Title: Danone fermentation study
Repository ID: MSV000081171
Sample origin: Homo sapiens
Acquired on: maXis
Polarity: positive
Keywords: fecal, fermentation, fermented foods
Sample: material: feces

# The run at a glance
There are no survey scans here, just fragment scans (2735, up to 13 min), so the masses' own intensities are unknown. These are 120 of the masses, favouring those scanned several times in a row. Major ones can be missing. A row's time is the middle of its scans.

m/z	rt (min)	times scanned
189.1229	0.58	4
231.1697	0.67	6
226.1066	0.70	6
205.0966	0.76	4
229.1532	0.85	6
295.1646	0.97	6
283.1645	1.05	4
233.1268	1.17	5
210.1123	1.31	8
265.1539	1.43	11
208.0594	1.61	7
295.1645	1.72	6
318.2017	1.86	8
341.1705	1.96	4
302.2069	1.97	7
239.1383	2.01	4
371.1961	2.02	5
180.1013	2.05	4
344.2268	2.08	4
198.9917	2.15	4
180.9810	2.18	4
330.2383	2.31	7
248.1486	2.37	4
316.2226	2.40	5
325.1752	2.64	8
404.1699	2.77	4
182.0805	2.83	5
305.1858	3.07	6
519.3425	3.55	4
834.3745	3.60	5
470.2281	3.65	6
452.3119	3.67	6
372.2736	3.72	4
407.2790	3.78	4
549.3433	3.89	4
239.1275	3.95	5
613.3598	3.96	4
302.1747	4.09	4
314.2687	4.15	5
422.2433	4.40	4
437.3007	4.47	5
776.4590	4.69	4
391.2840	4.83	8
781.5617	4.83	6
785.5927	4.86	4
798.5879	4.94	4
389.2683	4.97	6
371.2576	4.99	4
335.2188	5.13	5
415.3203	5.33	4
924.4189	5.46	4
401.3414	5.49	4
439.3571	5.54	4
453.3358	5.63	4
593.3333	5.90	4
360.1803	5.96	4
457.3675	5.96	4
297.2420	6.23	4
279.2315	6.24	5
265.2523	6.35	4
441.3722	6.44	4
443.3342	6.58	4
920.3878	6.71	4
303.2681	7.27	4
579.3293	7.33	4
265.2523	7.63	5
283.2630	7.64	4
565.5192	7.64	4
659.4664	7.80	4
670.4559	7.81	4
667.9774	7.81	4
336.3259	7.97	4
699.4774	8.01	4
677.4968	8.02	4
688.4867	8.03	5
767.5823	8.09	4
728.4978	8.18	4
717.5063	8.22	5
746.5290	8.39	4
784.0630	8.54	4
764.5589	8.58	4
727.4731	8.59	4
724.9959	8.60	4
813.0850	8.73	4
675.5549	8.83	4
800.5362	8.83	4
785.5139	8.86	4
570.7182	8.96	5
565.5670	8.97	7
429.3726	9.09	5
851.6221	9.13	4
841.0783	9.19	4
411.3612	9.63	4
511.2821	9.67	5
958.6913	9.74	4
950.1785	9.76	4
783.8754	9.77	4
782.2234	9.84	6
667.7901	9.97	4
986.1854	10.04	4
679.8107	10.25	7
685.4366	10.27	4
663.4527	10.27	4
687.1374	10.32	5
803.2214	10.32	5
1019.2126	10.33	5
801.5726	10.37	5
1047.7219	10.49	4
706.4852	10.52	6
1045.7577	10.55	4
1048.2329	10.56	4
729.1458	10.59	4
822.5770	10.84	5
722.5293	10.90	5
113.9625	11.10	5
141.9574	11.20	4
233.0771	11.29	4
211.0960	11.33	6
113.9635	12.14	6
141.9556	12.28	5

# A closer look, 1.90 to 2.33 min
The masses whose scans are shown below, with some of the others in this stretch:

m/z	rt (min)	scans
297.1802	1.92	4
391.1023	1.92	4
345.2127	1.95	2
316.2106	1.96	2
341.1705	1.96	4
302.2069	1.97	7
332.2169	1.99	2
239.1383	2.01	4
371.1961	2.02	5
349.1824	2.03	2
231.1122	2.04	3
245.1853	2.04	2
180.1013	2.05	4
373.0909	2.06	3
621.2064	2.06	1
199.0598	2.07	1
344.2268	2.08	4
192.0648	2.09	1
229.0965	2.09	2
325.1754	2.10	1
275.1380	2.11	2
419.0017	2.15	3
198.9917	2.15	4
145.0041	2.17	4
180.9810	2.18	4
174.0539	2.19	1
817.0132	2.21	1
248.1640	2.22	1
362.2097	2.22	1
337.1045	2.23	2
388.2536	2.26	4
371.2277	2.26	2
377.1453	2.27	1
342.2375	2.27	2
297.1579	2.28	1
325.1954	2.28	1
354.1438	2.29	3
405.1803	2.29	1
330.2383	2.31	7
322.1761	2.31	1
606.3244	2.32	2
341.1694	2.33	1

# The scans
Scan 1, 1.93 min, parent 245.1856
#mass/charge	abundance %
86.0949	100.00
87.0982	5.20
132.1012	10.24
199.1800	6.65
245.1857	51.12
Ion formula C12H25N2O3+; adduct and structure open. A better scan would help confirm this.

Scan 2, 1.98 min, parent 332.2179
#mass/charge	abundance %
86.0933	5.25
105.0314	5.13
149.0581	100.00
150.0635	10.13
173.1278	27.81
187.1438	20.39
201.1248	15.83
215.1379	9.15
Ion C15H30N3O5+, likely [M+H]+ of C15H29N3O5; structure open. Estimated probability 0.93.
Fragment ions: 149.0581 C9H9O2+; 173.1278 C8H17N2O2+; 187.1438 C9H19N2O2+; 201.1248 C12H15N3+•; 215.1379 C10H19N2O3+
Structure candidates for C15H29N3O5 [M+H]+, most likely first: Thr-Val-Ile, CCC(C)C(NC(=O)C(NC(=O)C(N)C(C)O)C(C)C)C(=O)O 0.09; Thr-Val-Leu, CC(C)CC(NC(=O)C(NC(=O)C(N)C(C)O)C(C)C)C(=O)O 0.04; none of these 0.87

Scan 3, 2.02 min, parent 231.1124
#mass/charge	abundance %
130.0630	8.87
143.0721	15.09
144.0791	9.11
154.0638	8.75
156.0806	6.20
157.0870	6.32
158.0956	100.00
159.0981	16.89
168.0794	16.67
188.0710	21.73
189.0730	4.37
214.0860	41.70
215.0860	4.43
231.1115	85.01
[M+H]+ of Tetrahydroharman-3-carboxylic acid (C13H14N2O2); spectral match. CC1NC(C(=O)O)Cc2c1[nH]c1ccccc21 No standard was run, so an isomer is possible.
Fragment ions: 143.0721 C10H9N+•; 144.0791 C10H10N+; 154.0638 C11H8N+; 156.0806 C11H10N+; 158.0956 C11H12N+; 168.0794 C12H10N+; 214.0860 C13H12NO2+; 231.1115 precursor

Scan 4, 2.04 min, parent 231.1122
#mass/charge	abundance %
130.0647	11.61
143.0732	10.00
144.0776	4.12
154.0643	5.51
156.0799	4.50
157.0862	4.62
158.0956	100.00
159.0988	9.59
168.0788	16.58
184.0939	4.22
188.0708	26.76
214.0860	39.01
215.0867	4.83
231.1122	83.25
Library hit: Tetrahydroharman-3-carboxylic acid; C13H14N2O2; [M+H]+; CC1NC(C(=O)O)Cc2c1[nH]c1ccccc21. Regioisomers cannot be ruled out by MS2.
Fragment ions: 130.0647 C9H8N+ indolylmethyl (quinolinium); 143.0732 C10H9N+•; 154.0643 C11H8N+; 158.0956 C11H12N+; 214.0860 C13H12NO2+; 231.1122 precursor

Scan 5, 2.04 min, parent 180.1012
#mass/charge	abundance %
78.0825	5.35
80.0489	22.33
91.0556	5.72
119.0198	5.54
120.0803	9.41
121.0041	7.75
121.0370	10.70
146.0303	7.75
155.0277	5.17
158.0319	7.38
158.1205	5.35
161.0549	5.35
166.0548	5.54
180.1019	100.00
Tentative composition C10H14NO2+.

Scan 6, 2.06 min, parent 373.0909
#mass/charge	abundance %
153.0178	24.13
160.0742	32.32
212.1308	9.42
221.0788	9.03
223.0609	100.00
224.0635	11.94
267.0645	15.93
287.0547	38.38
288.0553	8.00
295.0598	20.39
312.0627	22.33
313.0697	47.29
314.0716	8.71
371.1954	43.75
Neutral losses: C2H4O2 to 313.0697. No confident formula. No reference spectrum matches.

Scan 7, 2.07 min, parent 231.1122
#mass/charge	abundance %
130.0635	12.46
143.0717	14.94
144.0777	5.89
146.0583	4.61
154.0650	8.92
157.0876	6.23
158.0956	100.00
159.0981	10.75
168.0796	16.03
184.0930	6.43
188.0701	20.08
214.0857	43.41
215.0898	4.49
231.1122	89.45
[M+H]+ of Tetrahydroharman-3-carboxylic acid (C13H14N2O2); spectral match. CC1NC(C(=O)O)Cc2c1[nH]c1ccccc21. Compound class: Alkaloids and derivatives / Harmala alkaloids.
Fragment ions: 130.0635 C9H8N+ indolylmethyl (quinolinium); 143.0717 C10H9N+•; 146.0583 C9H8NO+; 154.0650 C11H8N+; 158.0956 C11H12N+; 168.0796 C12H10N+; 188.0701 C11H10NO2+; 214.0857 C13H12NO2+; 231.1122 precursor

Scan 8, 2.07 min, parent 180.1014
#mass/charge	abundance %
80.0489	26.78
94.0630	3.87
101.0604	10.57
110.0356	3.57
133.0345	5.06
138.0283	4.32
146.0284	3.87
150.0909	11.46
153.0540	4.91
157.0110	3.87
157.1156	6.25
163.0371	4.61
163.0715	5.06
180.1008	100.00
Ion C10H14NO2+, likely [M+H]+ of C10H13NO2; structure open.

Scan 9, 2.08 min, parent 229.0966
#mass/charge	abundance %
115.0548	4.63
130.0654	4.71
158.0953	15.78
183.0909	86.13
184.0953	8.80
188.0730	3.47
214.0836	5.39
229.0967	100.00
Ion C13H13N2O2+, likely [M+H]+ of C13H12N2O2; structure open. A better scan would help confirm this. Estimated probability 0.72.
Fragment ions: 158.0953 C11H12N+; 183.0909 C12H11N2+; 229.0967 precursor

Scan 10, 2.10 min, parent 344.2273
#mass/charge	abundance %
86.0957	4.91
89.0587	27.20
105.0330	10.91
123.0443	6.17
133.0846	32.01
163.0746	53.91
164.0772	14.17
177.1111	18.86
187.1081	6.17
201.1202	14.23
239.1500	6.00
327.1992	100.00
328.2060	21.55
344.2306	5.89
Likely heptaethylene glycol, OCCOCCOCCOCCOCCOCCOCCO (C14H30O8, [M+NH4]+). Estimated probability 0.89. Likely class: Organooxygen compounds.
Fragment ions: 89.0587 C4H9O2+ from *CCOCCO; 105.0330 C7H5O+; 123.0443 C7H7O2+; 133.0846 C6H13O3+ from *CCOCCOCCO; 163.0746 C10H11O2+; 177.1111 C8H17O4+ from *CCOCCOCCOCCO; 327.1992 C14H31O8+
Structure candidates for C14H30O8 [M+NH4]+, most likely first: heptaethylene glycol, OCCOCCOCCOCCOCCOCCOCCO 0.89; none of these 0.11

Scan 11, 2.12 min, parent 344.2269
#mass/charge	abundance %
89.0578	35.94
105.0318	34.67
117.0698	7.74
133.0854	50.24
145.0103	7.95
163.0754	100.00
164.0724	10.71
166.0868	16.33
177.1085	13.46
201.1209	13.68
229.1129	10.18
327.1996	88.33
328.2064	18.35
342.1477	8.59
[M+NH4]+ of C14H30O8; best candidate, uncertain: heptaethylene glycol, OCCOCCOCCOCCOCCOCCOCCO. A better scan would help confirm this. Estimated probability 0.52.
Fragment ions: 117.0698 C9H9+; 133.0854 C6H13O3+; 163.0754 C10H11O2+; 327.1996 C14H31O8+
Structure candidates for C14H30O8 [M+NH4]+, most likely first: heptaethylene glycol, OCCOCCOCCOCCOCCOCCOCCO 0.52; none of these 0.48

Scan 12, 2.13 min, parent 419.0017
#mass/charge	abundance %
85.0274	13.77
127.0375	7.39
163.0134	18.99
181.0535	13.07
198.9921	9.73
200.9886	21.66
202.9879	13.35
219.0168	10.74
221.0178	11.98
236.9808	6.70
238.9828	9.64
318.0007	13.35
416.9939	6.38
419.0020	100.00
By mass alone: 85.0274 C4H5O2+. No confident formula. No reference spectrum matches.

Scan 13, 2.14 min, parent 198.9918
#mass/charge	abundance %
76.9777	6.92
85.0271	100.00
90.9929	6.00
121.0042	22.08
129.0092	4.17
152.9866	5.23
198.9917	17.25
Ranked ion formulas (unconfirmed): C5H3N4O3S+ 0.12. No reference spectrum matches.

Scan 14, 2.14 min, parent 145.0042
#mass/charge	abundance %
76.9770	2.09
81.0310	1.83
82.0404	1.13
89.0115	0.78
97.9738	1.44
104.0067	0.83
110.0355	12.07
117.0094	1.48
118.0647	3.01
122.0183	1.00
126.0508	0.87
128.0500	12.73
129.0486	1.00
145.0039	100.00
Neutral losses: CO to 117.0094. No confident formula. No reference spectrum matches.

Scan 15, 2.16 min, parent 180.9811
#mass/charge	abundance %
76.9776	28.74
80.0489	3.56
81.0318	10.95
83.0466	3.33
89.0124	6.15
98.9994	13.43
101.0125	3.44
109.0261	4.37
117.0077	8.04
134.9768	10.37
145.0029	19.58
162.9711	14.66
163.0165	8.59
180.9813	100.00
Neutral losses: H2O to 162.9711, HCl to 145.0029. No confident formula. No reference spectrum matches.

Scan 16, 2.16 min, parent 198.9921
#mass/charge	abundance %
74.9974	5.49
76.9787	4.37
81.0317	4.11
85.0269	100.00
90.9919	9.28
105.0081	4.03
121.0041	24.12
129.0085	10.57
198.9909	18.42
Ranked ion formulas (unconfirmed): C5H3N4O3S+ 0.14. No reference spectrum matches.

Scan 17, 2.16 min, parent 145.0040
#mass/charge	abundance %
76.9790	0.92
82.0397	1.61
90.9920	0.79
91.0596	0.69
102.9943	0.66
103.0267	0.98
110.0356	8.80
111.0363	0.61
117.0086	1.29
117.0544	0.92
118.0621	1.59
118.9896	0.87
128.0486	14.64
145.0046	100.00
By mass alone: 82.0397 C3H4N3+. No confident formula. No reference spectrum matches.

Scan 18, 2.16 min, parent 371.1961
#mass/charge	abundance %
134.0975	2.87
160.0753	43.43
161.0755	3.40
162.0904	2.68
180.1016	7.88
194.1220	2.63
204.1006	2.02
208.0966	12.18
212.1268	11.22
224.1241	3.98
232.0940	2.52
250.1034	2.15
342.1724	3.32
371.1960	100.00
Ion C21H27N2O4+, likely [M+H]+ of C21H26N2O4; structure open. Estimated probability 0.92.
Fragment ions: 160.0753 C10H10NO+; 162.0904 C10H12NO+; 180.1016 C10H14NO2+; 204.1006 C12H14NO2+; 208.0966 C11H14NO3+; 212.1268 C11H18NO3+; 371.1960 precursor
Structure candidates for C21H26N2O4 [M+H]+, most likely first: COC(=O)C1C(O)CCC2CN3CCc4c([nH]c5ccc(O)cc45)C3CC21 0.06; COC(=O)C1C(O)CCC2CN3CCc4c(n(O)c5ccccc45)C3CC21 0.04; none of these 0.90

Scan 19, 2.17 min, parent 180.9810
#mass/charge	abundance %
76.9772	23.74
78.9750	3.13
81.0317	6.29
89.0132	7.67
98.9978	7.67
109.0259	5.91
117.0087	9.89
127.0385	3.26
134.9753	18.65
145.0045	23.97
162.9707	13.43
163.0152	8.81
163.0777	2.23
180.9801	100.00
Neutral losses: H2O to 162.9707, HCl to 145.0045, CH2O2 to 134.9753. No confident formula. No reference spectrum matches.

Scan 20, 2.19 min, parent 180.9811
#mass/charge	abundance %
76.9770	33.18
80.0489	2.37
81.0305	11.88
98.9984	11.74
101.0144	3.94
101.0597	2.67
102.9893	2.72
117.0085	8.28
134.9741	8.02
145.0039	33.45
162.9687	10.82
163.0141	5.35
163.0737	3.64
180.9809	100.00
Neutral losses: H2O to 162.9687, HCl to 145.0039, CH2O2 to 134.9741, HPO3 to 101.0144. No confident formula. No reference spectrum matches.

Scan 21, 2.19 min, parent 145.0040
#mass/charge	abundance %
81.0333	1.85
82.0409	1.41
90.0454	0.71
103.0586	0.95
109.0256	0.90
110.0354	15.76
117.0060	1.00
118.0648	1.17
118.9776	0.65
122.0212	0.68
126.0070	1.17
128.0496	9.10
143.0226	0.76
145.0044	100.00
By mass alone: 81.0333 C5H5O+. No confident formula. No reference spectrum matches.

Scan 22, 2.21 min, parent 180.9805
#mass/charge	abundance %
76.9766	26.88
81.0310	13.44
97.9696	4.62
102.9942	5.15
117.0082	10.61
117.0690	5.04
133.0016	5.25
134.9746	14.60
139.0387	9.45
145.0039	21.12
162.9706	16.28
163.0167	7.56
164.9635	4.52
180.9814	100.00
Neutral losses: HCl to 145.0039, CH2O2 to 134.9746. No confident formula. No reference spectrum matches.

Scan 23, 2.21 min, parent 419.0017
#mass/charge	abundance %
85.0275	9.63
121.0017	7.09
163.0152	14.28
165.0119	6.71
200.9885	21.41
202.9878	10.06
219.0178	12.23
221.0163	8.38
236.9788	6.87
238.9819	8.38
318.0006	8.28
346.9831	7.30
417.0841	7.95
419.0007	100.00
Tentative composition C12H19Cl3NaO8+. A better scan would help confirm this.

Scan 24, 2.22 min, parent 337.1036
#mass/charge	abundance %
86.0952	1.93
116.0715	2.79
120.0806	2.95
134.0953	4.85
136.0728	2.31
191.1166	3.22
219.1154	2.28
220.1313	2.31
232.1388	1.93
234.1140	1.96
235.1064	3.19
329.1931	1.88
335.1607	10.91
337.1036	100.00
By mass alone: 134.0953 C9H12N+, 120.0806 C8H10N+. Often a marker: 120.0806 (phenylalanine immonium); isomers are possible. No confident formula. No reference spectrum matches.

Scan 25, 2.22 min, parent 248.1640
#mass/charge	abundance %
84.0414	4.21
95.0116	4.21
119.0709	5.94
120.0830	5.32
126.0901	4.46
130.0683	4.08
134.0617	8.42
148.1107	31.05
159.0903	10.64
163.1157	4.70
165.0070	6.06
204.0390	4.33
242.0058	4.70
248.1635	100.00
Tentative composition C15H22NO2+.

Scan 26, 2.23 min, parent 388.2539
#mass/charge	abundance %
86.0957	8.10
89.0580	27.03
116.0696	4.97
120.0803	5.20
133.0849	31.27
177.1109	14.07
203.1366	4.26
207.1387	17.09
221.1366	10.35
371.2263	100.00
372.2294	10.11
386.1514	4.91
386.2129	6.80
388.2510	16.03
Likely Octaethylene glycol, OCCOCCOCCOCCOCCOCCOCCOCCO (C16H34O9, [M+NH4]+). A better scan would help confirm this. Estimated probability 0.78.
Fragment ions: 133.0849 C6H13O3+ from *CCOCCOCCO; 177.1109 C8H17O4+ from *CCOCCOCCOCCO; 371.2263 C16H35O9+; 388.2510 precursor
Structure candidates for C16H34O9 [M+NH4]+, most likely first: Octaethylene glycol, OCCOCCOCCOCCOCCOCCOCCOCCO 0.78; none of these 0.22

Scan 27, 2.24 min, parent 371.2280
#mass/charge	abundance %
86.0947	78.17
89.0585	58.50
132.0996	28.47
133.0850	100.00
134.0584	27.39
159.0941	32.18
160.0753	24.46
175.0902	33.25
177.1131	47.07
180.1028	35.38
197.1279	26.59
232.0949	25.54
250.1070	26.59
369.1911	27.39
Appears at about the same time as scan 26, and the two masses fit one molecule, C16H34O9, as [M+NH4]+ there and [M+H]+ here. From this scan alone: By mass alone: 133.0850 C6H13O3+. Often a marker: 133.0850 (polyethylene glycol unit); isomers are possible. No confident formula. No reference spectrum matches.

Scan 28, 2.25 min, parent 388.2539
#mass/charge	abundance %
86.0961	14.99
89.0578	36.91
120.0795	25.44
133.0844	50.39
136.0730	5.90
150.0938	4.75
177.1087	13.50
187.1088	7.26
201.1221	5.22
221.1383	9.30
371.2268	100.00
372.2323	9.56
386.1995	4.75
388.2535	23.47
Tentative composition C16H38NO9+. A better scan would help confirm this. Estimated probability 0.73.
Fragment ions: 133.0844 C6H13O3+; 371.2268 C16H35O9+; 388.2535 precursor

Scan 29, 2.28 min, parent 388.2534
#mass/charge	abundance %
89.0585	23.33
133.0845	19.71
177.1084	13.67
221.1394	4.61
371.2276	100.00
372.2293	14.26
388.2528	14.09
Tentative composition C16H38NO9+. A better scan would help confirm this.

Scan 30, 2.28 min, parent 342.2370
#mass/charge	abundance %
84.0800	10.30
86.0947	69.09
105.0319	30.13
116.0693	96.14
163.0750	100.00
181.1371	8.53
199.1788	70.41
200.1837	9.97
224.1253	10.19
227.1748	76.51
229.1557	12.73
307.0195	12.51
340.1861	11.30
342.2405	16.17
Tentatively Ile-Ile-Pro, CCC(C)C(N)C(=O)NC(C(=O)N1CCCC1C(=O)O)C(C)CC or a related isomer (C17H31N3O4, [M+H]+). Estimated probability 0.52.
Fragment ions: 84.0800 C5H10N+; 105.0319 C5H3N3+•; 116.0693 C5H10NO2+; 163.0750 C10H11O2+; 199.1788 C11H23N2O+; 227.1748 C12H23N2O2+; 229.1557 C14H19N3+•; 342.2405 precursor
Structure candidates for C17H31N3O4 [M+H]+, most likely first: Ile-Ile-Pro, CCC(C)C(N)C(=O)NC(C(=O)N1CCCC1C(=O)O)C(C)CC 0.06; Ile-Leu-Pro, CCC(C)C(N)C(=O)NC(CC(C)C)C(=O)N1CCCC1C(=O)O 0.04; none of these 0.90

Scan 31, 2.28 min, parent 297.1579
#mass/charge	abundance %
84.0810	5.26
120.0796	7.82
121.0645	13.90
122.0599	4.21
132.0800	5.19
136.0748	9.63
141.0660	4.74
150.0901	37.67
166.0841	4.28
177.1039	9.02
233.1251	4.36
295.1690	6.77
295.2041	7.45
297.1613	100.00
By mass alone: 136.0748 C8H10NO+, 132.0800 C9H10N+, 122.0599 C7H8NO+, 121.0645 C8H9O+, 120.0796 C8H10N+. Often a marker: 136.0748 (tyrosine immonium), 120.0796 (phenylalanine immonium); isomers are possible. No confident formula. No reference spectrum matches.

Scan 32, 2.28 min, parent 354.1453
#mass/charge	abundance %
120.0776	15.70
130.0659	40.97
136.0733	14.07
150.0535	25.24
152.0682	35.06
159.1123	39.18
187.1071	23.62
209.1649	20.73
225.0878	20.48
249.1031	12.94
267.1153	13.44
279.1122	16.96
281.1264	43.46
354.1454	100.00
Neutral losses: C2H5NO2 to 279.1122. By mass alone: 159.1123 C7H15N2O2+. No confident formula. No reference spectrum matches.

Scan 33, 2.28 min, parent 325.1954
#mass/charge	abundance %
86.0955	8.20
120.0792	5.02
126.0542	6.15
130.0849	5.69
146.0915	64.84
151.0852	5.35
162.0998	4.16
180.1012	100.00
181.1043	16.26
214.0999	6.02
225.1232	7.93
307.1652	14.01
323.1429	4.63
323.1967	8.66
By mass alone: 146.0915 C5H12N3O2+, 126.0542 C6H8NO2+, 86.0955 C5H12N+. No confident formula. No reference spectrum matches.

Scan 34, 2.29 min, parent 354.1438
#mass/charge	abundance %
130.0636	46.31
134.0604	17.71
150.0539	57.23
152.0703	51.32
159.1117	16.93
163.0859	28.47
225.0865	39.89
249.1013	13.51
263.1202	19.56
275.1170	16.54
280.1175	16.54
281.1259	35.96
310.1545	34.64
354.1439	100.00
Ion C19H20N3O4+, likely [M+H]+ of C19H19N3O4; structure open. Estimated probability 0.83.
Fragment ions: 130.0636 C9H8N+; 150.0539 C8H8NO2+; 152.0703 C8H10NO2+; 163.0859 C9H11N2O+; 225.0865 C10H13N2O4+; 249.1013 C16H13N2O+; 275.1170 C18H15N2O+; 281.1259 C17H17N2O2+; 310.1545 C18H20N3O2+; 354.1439 precursor
Structure candidates for C19H19N3O4 [M+H]+, most likely first: Cc1ncc(CO)c(C2NC(C(=O)O)Cc3c2[nH]c2ccccc32)c1O 0.46; Cc1ncc(CO)c(C=NC(Cc2c[nH]c3ccccc23)C(=O)O)c1O 0.09; O=C(O)C1=CC(=CC=NC(Cc2c[nH]c3ccccc23)C(=O)O)CCN1 0.03; none of these 0.42

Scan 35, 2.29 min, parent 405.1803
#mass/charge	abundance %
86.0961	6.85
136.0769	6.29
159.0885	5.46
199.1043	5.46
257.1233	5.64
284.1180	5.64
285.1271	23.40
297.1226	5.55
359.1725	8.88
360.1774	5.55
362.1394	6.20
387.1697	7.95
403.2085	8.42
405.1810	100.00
Ion C24H25N2O4+, likely [M+H]+ of C24H24N2O4; structure open.

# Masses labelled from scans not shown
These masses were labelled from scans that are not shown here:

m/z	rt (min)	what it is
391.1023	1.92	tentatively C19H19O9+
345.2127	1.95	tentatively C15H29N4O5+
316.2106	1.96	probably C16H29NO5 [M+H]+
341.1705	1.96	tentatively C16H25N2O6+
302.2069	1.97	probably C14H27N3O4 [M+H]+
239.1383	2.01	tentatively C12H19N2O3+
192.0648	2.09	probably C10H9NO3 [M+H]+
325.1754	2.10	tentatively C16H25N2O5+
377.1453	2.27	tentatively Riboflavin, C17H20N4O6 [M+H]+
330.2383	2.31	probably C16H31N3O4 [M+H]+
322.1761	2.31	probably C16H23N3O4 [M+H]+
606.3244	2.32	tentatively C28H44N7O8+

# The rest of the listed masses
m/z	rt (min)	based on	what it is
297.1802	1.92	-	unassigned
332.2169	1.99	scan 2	probably C15H29N3O5 [M+H]+
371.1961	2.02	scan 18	probably C21H26N2O4 [M+H]+
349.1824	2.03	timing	probably [M+Na]+ of the molecule that gives 344.2268 (likely heptaethylene glycol), usually a lab contaminant
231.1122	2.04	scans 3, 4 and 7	putatively Tetrahydroharman-3-carboxylic acid, C13H14N2O2 [M+H]+
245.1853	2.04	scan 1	probably C12H25N2O3+
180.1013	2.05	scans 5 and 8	probably C10H13NO2 [M+H]+
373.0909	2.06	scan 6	unassigned
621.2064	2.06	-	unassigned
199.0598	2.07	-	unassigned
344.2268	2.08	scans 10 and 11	likely heptaethylene glycol, C14H30O8 [M+NH4]+, usually a lab contaminant
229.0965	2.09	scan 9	probably C13H12N2O2 [M+H]+
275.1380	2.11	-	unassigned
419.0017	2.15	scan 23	tentatively C12H19Cl3NaO8+
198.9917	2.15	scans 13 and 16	unassigned
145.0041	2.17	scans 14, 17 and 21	unassigned
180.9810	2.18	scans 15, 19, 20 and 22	unassigned
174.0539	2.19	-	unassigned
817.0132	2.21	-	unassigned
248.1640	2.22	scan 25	tentatively C15H22NO2+
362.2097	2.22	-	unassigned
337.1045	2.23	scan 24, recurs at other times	unassigned (perhaps background, or a peak's tail)
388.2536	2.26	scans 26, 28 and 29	likely Octaethylene glycol, C16H34O9 [M+NH4]+, usually a lab contaminant
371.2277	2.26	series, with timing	probably [M+H]+ of the molecule that gives 388.2536 (likely Octaethylene glycol), usually a lab contaminant
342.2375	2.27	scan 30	tentatively Ile-Ile-Pro or an isomer, C17H31N3O4 [M+H]+
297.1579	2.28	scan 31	unassigned
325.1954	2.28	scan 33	unassigned
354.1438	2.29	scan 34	probably C19H19N3O4 [M+H]+
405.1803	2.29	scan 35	probably C24H24N2O4 [M+H]+
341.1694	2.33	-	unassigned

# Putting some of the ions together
- At 2.08 min, 2 masses probably come from one molecule, likely heptaethylene glycol (C14H30O8), usually a lab contaminant: 344.2268 [M+NH4]+ and 349.1824 [M+Na]+.
- At 2.26 min, 2 masses probably come from one molecule, likely Octaethylene glycol (C16H34O9), usually a lab contaminant: 388.2536 [M+NH4]+ and 371.2277 [M+H]+.